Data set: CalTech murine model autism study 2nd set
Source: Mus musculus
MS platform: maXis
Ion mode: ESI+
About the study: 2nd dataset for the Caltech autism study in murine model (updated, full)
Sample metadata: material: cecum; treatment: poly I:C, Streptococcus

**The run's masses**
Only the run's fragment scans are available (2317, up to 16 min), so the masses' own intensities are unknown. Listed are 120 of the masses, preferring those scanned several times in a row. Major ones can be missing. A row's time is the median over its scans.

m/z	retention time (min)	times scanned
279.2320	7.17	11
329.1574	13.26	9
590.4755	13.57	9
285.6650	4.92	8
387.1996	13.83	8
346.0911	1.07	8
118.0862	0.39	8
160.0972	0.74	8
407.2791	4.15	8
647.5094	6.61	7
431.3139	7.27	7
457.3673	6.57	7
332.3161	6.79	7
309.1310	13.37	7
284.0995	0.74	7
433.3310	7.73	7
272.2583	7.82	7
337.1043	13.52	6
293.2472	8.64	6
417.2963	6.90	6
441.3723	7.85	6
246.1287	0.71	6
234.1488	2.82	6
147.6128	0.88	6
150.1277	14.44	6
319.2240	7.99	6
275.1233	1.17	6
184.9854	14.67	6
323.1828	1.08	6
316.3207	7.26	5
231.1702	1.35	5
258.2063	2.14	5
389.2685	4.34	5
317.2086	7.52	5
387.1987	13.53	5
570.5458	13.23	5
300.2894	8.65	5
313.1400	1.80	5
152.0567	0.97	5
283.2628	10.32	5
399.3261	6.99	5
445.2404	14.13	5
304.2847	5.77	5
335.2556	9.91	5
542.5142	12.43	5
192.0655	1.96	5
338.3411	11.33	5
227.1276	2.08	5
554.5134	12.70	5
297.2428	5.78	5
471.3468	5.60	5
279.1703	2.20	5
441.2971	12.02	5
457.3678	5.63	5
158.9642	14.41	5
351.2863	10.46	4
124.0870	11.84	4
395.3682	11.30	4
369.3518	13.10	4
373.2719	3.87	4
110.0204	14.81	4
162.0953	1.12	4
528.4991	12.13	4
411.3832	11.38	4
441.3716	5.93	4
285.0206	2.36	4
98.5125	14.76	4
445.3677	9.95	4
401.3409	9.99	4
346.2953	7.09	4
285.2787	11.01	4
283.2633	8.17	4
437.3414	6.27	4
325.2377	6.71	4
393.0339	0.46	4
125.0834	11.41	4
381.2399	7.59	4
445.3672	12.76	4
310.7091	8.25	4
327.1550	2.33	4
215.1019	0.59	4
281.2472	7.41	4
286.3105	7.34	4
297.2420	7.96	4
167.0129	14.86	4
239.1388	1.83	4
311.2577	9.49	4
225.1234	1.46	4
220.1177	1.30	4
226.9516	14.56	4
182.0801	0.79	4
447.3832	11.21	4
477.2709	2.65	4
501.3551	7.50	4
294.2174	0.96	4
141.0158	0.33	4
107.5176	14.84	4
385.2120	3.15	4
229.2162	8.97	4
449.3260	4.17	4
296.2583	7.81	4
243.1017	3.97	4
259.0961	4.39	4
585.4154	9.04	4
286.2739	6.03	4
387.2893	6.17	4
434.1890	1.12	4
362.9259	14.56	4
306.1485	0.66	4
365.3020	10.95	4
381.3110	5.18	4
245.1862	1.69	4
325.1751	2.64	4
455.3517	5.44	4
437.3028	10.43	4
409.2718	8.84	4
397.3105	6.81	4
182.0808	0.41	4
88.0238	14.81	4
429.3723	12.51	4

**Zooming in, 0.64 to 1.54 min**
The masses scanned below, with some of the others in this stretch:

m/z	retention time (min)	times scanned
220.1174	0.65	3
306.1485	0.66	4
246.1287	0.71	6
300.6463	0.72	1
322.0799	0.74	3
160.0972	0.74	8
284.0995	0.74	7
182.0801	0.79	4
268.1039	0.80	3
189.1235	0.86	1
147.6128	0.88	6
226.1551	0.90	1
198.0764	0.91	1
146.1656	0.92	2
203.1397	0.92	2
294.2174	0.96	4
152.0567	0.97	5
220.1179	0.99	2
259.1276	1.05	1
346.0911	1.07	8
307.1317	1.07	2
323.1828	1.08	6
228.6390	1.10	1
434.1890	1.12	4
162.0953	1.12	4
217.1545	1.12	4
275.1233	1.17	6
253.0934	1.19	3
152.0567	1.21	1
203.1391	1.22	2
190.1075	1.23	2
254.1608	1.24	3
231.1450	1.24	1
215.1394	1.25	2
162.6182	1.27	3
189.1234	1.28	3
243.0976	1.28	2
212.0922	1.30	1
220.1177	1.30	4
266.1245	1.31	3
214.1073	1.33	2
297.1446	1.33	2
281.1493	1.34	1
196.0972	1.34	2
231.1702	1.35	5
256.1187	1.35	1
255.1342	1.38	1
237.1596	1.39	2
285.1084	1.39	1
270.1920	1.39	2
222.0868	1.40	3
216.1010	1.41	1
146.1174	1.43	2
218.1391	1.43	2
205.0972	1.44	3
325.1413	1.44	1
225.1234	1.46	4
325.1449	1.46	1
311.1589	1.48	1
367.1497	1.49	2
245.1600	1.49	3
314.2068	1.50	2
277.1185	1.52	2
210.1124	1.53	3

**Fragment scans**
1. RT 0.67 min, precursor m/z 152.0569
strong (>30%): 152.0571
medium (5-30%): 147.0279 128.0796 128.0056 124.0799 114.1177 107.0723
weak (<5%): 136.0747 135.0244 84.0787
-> The ion is C5H6N5O+. This scan alone may not settle the call.

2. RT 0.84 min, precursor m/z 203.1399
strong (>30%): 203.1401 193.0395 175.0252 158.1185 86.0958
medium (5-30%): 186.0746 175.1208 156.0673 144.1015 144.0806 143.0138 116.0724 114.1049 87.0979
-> Best ion formula, uncertain: C9H19N2O3+.

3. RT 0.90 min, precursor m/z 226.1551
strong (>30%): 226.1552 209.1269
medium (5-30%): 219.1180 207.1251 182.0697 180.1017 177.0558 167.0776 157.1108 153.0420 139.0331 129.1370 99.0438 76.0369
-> Best ion formula, uncertain: C11H20N3O2+.

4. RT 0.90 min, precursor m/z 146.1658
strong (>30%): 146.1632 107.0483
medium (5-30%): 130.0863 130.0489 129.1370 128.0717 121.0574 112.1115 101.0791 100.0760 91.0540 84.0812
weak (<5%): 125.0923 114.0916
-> No confident match or formula.

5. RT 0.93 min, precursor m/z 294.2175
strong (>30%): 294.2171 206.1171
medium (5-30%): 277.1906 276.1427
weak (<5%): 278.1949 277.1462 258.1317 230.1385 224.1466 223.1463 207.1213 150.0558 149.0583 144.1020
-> Ion C16H28N3O2+, likely [M+H]+ of C16H27N3O2; structure open. (p = 0.92).
Peaks: 294.2171 precursor; 277.1906 C16H25N2O2+ loss of NH3; 206.1171 C12H16NO2+ loss of C4H12N2; 144.1020 C7H14NO2+ loss of C9H14N2

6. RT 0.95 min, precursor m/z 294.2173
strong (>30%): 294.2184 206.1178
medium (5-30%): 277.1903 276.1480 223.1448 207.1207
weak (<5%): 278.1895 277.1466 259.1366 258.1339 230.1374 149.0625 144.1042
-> Ion C16H28N3O2+, likely [M+H]+ of C16H27N3O2; structure open. (p = 0.92).
Peaks: 294.2184 precursor; 277.1903 C16H25N2O2+ loss of NH3; 223.1448 C12H19N2O2+ loss of C4H9N; 206.1178 C12H16NO2+ loss of C4H12N2

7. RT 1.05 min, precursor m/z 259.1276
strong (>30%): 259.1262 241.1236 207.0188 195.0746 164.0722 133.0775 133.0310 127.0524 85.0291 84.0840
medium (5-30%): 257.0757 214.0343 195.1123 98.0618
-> Precursor loses CH2O2 + H2O to 195.1123. Small ions: 85.0291 C4H5O2+.

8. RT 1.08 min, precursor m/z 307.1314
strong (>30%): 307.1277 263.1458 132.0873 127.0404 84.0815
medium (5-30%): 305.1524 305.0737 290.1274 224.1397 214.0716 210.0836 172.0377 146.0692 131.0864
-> Small ions: 131.0864 C10H11+, 84.0815 C5H10N+. Possible markers: 84.0815 (lysine or pipecolate immonium).

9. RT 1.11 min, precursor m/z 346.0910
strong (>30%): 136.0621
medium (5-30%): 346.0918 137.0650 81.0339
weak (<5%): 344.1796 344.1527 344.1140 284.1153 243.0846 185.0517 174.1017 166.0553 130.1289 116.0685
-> Ion C11H17N5O6P+, likely [M+H]+ of C11H16N5O6P; structure open. (p = 0.91).
Peaks: 346.0918 precursor; 136.0621 C5H6N5+; 81.0339 C5H5O+
Possible structures for C11H16N5O6P [M+H]+ (probability): COC1CC(n2cnc3c(N)ncnc32)OC1COP(=O)(O)O, p=0.18; COP(=O)(O)OCC1OC(n2cnc3c(N)ncnc32)CC1O, p=0.15; other, p=0.67

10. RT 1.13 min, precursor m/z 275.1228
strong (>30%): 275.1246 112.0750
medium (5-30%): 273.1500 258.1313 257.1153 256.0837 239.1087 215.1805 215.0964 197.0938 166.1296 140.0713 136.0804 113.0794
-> Ion C11H19N2O6+, likely [M+H]+ of C11H18N2O6; structure open. (p = 0.85). Class: Carboxylic acids and derivatives. This scan alone may not settle the call.
Peaks: 275.1246 precursor; 140.0713 C7H10NO2+ loss of C4H9NO4; 112.0750 C6H10NO+ loss of C5H9NO5
Possible structures for C11H18N2O6 [M+H]+ (probability): CC(=O)NCCCC(NC(=O)CCC(=O)O)C(=O)O (in silico), p=0.13; CC(=O)NC(CCCNC(=O)CCC(=O)O)C(=O)O (in silico), p=0.04; other, p=0.83

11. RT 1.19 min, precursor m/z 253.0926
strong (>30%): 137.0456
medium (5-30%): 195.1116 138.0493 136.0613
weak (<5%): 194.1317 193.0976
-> Tentatively Deoxyinosine, O=c1[nH]cnc2c1ncn2C1CC(O)C(CO)O1 (C10H12N4O4, [M+H]+). (p = 0.59). Class: Purine nucleosides.
Peaks: 137.0456 C5H5N4O+ loss of C5H8O3; 136.0613 C4H10NO4+ loss of C6H3N3
Possible structures for C10H12N4O4 [M+H]+ (probability): Deoxyinosine, O=c1[nH]cnc2c1ncn2C1CC(O)C(CO)O1, p=0.59; other, p=0.41

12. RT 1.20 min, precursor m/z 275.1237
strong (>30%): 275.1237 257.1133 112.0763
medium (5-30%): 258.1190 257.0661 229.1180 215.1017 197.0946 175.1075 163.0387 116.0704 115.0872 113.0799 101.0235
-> Ion C11H19N2O6+, likely [M+H]+ of C11H18N2O6; structure open. (p = 0.94). Class: Carboxylic acids and derivatives.
Peaks: 275.1237 precursor; 257.1133 C11H17N2O5+ loss of H2O; 229.1180 C10H17N2O4+ loss of CH2O2; 215.1017 C9H15N2O4+ loss of C2H4O2; 175.1075 C7H15N2O3+ loss of C4H4O3; 163.0387 C9H7O3+; 116.0704 C5H10NO2+ loss of C6H9NO4; 115.0872 C5H11N2O+ loss of C6H8O5; 112.0763 C6H10NO+ loss of C5H9NO5; 101.0235 C4H5O3+ loss of C7H14N2O3
Possible structures for C11H18N2O6 [M+H]+ (probability): CC(=O)NCCCC(NC(=O)CCC(=O)O)C(=O)O (in silico), p=0.16; CC(=O)NC(CCCNC(=O)CCC(=O)O)C(=O)O (in silico), p=0.05; other, p=0.79

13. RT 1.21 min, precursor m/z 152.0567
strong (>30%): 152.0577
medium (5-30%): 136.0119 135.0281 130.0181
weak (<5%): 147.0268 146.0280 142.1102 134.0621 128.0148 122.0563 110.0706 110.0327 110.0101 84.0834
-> Best ion formula, uncertain: C5H6N5O+. This scan alone may not settle the call.

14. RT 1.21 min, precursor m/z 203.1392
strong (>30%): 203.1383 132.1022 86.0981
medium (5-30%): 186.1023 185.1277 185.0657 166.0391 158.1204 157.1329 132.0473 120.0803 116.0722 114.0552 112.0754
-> Ion C9H19N2O3+, likely [M+H]+ of C9H18N2O3; structure open. (p = 0.91). Class: Carboxylic acids and derivatives.
Peaks: 203.1383 precursor; 185.1277 C9H17N2O2+ loss of H2O; 157.1329 C8H17N2O+ loss of CH2O2; 132.1022 C6H14NO2+ loss of C3H5NO; 120.0803 C8H10N+; 114.0552 C5H8NO2+ loss of C4H11NO; 112.0754 C6H10NO+ loss of C3H9NO2
Possible structures for C9H18N2O3 [M+H]+ (probability): Ala-Ile, CCC(C)C(NC(=O)C(C)N)C(=O)O, p=0.31; Ala-Leu, CC(C)CC(NC(=O)C(C)N)C(=O)O, p=0.16; other, p=0.53

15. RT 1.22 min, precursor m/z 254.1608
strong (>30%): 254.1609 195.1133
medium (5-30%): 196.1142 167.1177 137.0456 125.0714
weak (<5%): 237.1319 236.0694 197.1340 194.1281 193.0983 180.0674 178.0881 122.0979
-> Ion C11H20N5O2+, likely [M+H]+ of C11H19N5O2; structure open. (p = 0.94). Class: Carboxylic acids and derivatives.
Peaks: 254.1609 precursor; 195.1133 C10H15N2O2+ loss of CH5N3; 194.1281 C10H16N3O+ loss of CH4N2O; 167.1177 C9H15N2O+ loss of C2H5N3O; 137.0456 C5H5N4O+ loss of C6H15NO; 125.0714 C6H9N2O+ loss of C5H11N3O
Possible structures for C11H19N5O2 [M+H]+ (probability): Verpacamide A, NC(N)=NCCCC1NC(=O)C2CCCN2C1=O, p=0.30; other, p=0.70

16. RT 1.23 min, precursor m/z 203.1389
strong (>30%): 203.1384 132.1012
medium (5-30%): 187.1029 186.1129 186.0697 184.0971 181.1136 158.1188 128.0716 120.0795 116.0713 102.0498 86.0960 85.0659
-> Ion C9H19N2O3+, likely [M+H]+ of C9H18N2O3; structure open.

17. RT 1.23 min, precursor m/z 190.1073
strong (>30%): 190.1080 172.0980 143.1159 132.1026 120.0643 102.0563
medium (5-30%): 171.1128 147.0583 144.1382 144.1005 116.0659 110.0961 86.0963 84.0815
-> The ion is C8H16NO4+.

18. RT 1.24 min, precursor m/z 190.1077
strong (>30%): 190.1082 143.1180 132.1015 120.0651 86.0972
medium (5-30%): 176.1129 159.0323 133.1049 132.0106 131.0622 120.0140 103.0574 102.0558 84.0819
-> The ion is C8H16NO4+. (p = 1.00). Class: Carboxylic acids and derivatives.
Peaks: 190.1082 precursor; 132.1015 C6H14NO2+ loss of C2H2O2; 120.0651 C4H10NO3+ loss of C4H6O; 102.0558 C4H8NO2+ loss of C4H8O2; 86.0972 C5H12N+ loss of C3H4O4; 84.0819 C5H10N+ loss of C3H6O4

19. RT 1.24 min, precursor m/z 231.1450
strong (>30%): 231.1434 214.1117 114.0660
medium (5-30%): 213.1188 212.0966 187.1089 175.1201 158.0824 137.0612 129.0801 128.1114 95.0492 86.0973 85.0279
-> Best ion formula, uncertain: C9H19N4O3+. This spectrum alone may not be enough to confirm it.

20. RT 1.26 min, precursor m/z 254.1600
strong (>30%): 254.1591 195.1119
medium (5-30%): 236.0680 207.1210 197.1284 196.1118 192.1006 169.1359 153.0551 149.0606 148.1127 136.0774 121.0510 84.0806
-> Ion C11H20N5O2+, likely [M+H]+ of C11H19N5O2; structure open. (p = 0.89). Class: Carboxylic acids and derivatives. This scan alone may not settle the call.
Peaks: 254.1591 precursor; 197.1284 C10H17N2O2+ loss of CH3N3; 195.1119 C10H15N2O2+ loss of CH5N3; 121.0510 C5H5N4+ loss of C6H15NO2; 84.0806 C5H10N+ loss of C6H10N4O2
Possible structures for C11H19N5O2 [M+H]+ (probability): Verpacamide A, NC(N)=NCCCC1NC(=O)C2CCCN2C1=O, p=0.41; other, p=0.59

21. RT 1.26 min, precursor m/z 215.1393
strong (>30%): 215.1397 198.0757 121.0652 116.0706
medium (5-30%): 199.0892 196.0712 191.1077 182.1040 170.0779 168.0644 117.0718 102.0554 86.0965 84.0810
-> Ion C10H19N2O3+, likely [M+H]+ of C10H18N2O3; structure open. (p = 0.81).
Peaks: 215.1397 precursor; 182.1040 C9H14N2O2+•; 121.0652 C8H9O+; 116.0706 C5H10NO2+ loss of C5H9NO; 102.0554 C4H8NO2+ loss of C6H11NO; 86.0965 C5H12N+ loss of C5H7NO3; 84.0810 C5H10N+ loss of C5H9NO3

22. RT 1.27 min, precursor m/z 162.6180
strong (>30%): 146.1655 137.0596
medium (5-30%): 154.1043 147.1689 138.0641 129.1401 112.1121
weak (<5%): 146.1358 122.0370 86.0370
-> Not annotated.

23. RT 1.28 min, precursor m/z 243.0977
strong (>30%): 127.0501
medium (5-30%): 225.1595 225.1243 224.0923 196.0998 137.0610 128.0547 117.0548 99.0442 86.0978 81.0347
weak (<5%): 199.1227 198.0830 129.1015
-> Ion C10H15N2O5+, likely [M+H]+ of C10H14N2O5; structure open. (p = 0.90).
Peaks: 129.1015 C6H13N2O+ loss of C4H2O4; 127.0501 C5H7N2O2+ loss of C5H8O3; 117.0548 C5H9O3+ loss of C5H6N2O2; 99.0442 C5H7O2+ loss of C5H8N2O3; 81.0347 C5H5O+ loss of C5H10N2O4
Possible structures for C10H14N2O5 [M+H]+ (probability): Thymidine, Cc1cn(C2CC(O)C(CO)O2)c(=O)[nH]c1=O, p=0.10; Cc1cn(C2OCC(O)C2CO)c(=O)nc1O, p=0.04; 5-Methyl-3-deoxyuridine, Cc1cn(C2OC(CO)CC2O)c(=O)[nH]c1=O, p=0.03; other, p=0.83

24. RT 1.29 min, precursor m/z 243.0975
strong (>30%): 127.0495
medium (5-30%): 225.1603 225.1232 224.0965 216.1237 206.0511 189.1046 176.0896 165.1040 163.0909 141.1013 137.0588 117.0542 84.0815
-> Ion C10H15N2O5+, likely [M+H]+ of C10H14N2O5; structure open. (p = 0.89).
Peaks: 141.1013 C7H13N2O+ loss of C3H2O4; 137.0588 C8H9O2+ loss of C2H6N2O3; 127.0495 C5H7N2O2+ loss of C5H8O3; 117.0542 C5H9O3+ loss of C5H6N2O2; 84.0815 C5H10N+ loss of C5H5NO5
Possible structures for C10H14N2O5 [M+H]+ (probability): Thymidine, Cc1cn(C2CC(O)C(CO)O2)c(=O)[nH]c1=O, p=0.20; Cc1cn(C2OCC(CO)C2O)c(=O)[nH]c1=O, p=0.03; other, p=0.77

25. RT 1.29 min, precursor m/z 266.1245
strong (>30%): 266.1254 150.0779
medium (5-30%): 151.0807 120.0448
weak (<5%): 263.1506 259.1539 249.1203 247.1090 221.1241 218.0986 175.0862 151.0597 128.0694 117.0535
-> Ion C11H16N5O3+, likely [M+H]+ of C11H15N5O3; structure open. (p = 0.92).
Peaks: 266.1254 precursor; 150.0779 C6H8N5+ loss of C5H8O3; 120.0448 C7H6NO+ loss of C4H10N4O2
Possible structures for C11H15N5O3 [M+H]+ (probability): N6-Methyl-deoxyadenosine, CNc1ncnc2c1ncn2C1CC(O)C(CO)O1, p=0.21; other, p=0.79

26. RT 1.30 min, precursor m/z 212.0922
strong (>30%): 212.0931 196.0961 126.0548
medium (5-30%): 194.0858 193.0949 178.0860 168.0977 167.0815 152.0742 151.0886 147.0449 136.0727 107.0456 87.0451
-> Ion C10H14NO4+, likely [M+H]+ of C10H13NO4; structure open.

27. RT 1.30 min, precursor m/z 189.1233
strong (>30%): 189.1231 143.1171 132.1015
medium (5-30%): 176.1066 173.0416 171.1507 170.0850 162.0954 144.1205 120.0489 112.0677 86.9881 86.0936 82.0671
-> Tentatively Gly-Leu, CC(C)CC(NC(=O)CN)C(=O)O or a related isomer (C8H16N2O3, [M+H]+). (p = 0.57). Class: Carboxylic acids and derivatives.
Peaks: 189.1231 precursor; 143.1171 C7H15N2O+ loss of CH2O2; 132.1015 C6H14NO2+ loss of C2H3NO

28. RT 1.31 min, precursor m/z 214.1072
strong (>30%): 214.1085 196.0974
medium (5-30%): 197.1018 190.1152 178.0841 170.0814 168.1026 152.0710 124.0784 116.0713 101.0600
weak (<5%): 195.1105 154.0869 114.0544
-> Ion C10H16NO4+, likely [M+H]+ of C10H15NO4; structure open. (p = 0.82).
Peaks: 214.1085 precursor; 196.0974 C10H14NO3+ loss of H2O; 170.0814 C8H12NO3+ loss of C2H4O; 168.1026 C9H14NO2+ loss of CH2O2; 154.0869 C8H12NO2+ loss of C2H4O2; 152.0710 C8H10NO2+ loss of C2H6O2; 116.0713 C5H10NO2+ loss of C5H6O2; 114.0544 C5H8NO2+ loss of C5H8O2; 101.0600 C5H9O2+ loss of C5H7NO2

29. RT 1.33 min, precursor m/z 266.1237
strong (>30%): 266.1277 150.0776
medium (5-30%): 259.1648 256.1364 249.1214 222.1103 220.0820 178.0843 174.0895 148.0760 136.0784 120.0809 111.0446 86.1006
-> Precursor loses C2H6O to 220.0820.

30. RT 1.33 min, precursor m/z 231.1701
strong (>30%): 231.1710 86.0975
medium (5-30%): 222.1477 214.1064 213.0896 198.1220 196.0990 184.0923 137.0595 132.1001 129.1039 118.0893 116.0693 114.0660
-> Ion C11H23N2O3+, likely [M+H]+ of C11H22N2O3; structure open. (p = 0.87). Class: Carboxylic acids and derivatives.
Peaks: 231.1710 precursor; 86.0975 C5H12N+ loss of C6H11NO3

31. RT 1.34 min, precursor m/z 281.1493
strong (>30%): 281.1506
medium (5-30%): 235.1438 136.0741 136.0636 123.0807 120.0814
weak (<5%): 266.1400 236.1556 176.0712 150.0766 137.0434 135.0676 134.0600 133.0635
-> Ion C14H21N2O4+, likely [M+H]+ of C14H20N2O4; structure open. This scan alone may not settle the call. (p = 0.73).
Peaks: 281.1506 precursor; 235.1438 C13H19N2O2+ loss of CH2O2; 176.0712 C10H10NO2+ loss of C4H11NO2; 150.0766 C5H12NO4+ loss of C9H9N; 136.0636 C7H8N2O+•; 135.0676 C8H9NO+•; 134.0600 C8H8NO+ loss of C6H13NO3; 133.0635 C9H9O+ loss of C5H12N2O3; 123.0807 C8H11O+ loss of C6H10N2O3; 120.0814 C8H10N+ loss of C6H11NO4

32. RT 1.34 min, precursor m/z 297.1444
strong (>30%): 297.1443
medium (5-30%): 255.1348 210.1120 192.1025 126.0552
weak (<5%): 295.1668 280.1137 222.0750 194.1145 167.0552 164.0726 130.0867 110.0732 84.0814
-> Best ion formula, uncertain: C14H21N2O5+. (p = 0.70).
Peaks: 297.1443 precursor; 255.1348 C12H19N2O4+ loss of C2H2O; 222.0750 C11H12NO4+ loss of C3H9NO; 210.1120 C11H16NO3+ loss of C3H5NO2; 192.1025 C11H14NO2+ loss of C3H7NO3; 130.0867 C6H12NO2+ loss of C8H9NO3; 126.0552 C6H8NO2+ loss of C8H13NO3; 84.0814 C5H10N+

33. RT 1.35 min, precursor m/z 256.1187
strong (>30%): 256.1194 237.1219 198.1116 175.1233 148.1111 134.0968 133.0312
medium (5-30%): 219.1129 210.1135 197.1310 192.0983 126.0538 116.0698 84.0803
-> Best ion formula, uncertain: C12H18NO5+.

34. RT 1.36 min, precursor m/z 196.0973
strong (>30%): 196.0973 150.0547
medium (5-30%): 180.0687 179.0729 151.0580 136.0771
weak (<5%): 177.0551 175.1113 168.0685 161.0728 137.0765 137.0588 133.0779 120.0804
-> Ion C10H14NO3+, likely [M+H]+ of C10H13NO3; structure open. (p = 0.98).
Peaks: 196.0973 precursor; 150.0547 C8H8NO2+ loss of C2H6O; 137.0588 C8H9O2+ loss of C2H5NO

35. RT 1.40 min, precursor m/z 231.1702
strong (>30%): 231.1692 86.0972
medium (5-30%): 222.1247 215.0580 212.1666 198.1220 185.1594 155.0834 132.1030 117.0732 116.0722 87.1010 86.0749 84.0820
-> Ion C11H23N2O3+, likely [M+H]+ of C11H22N2O3; structure open. (p = 0.95). Class: Carboxylic acids and derivatives.
Peaks: 231.1692 precursor; 132.1030 C6H14NO2+ loss of C5H9NO; 86.0972 C5H12N+ loss of C6H11NO3; 84.0820 C5H10N+ loss of C6H13NO3

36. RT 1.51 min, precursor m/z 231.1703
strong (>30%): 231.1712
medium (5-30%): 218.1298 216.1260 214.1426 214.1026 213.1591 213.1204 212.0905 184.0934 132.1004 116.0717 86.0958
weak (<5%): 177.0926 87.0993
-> Ion C11H23N2O3+, likely [M+H]+ of C11H22N2O3; structure open.

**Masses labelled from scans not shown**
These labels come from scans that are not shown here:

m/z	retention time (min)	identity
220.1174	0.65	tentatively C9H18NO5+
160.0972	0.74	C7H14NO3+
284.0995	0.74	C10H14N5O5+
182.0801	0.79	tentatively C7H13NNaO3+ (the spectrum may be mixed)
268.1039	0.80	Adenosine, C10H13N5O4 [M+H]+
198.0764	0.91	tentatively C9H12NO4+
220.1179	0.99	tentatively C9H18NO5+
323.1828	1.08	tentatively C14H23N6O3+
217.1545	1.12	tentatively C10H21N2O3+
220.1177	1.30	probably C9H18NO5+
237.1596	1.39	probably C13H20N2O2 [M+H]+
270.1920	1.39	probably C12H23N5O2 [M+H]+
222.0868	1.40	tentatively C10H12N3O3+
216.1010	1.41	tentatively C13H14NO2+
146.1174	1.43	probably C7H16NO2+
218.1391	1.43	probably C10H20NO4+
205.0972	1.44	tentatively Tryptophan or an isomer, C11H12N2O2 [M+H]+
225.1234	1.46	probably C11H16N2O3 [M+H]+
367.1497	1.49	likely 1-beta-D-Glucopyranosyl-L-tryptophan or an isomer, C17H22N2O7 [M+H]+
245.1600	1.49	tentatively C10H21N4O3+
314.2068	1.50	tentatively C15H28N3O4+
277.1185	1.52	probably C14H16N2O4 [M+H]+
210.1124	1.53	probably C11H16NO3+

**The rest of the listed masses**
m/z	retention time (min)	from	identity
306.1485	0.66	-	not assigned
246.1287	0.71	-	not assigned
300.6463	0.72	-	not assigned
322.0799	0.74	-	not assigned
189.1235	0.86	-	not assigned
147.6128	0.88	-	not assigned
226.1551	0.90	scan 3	tentatively C11H20N3O2+
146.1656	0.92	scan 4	not assigned
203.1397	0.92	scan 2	tentatively C9H19N2O3+
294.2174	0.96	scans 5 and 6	probably C16H27N3O2 [M+H]+
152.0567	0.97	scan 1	probably C5H6N5O+
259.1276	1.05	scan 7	not assigned
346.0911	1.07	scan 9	probably C11H16N5O6P [M+H]+
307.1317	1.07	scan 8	not assigned
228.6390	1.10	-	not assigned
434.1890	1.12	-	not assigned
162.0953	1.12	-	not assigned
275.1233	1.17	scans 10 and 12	probably C11H18N2O6 [M+H]+
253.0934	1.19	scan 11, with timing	tentatively Deoxyinosine, C10H12N4O4 [M+H]+, though it may just be [M+K]+ of the molecule that gives 215.1394 (C10H18N2O3)
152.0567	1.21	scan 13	tentatively C5H6N5O+
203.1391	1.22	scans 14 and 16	probably C9H18N2O3 [M+H]+
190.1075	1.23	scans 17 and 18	probably C8H16NO4+
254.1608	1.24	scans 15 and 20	probably C11H19N5O2 [M+H]+
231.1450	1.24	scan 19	tentatively C9H19N4O3+
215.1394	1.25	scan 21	probably C10H18N2O3 [M+H]+
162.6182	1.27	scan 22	not assigned
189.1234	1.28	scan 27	tentatively Gly-Leu or an isomer, C8H16N2O3 [M+H]+
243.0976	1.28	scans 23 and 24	probably C10H14N2O5 [M+H]+
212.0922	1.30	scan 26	probably C10H13NO4 [M+H]+
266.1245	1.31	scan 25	probably C11H15N5O3 [M+H]+
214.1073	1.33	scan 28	probably C10H15NO4 [M+H]+
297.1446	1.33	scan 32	tentatively C14H21N2O5+
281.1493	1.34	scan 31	probably C14H20N2O4 [M+H]+
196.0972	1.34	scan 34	probably C10H13NO3 [M+H]+
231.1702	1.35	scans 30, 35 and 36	probably C11H22N2O3 [M+H]+
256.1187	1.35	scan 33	tentatively C12H18NO5+
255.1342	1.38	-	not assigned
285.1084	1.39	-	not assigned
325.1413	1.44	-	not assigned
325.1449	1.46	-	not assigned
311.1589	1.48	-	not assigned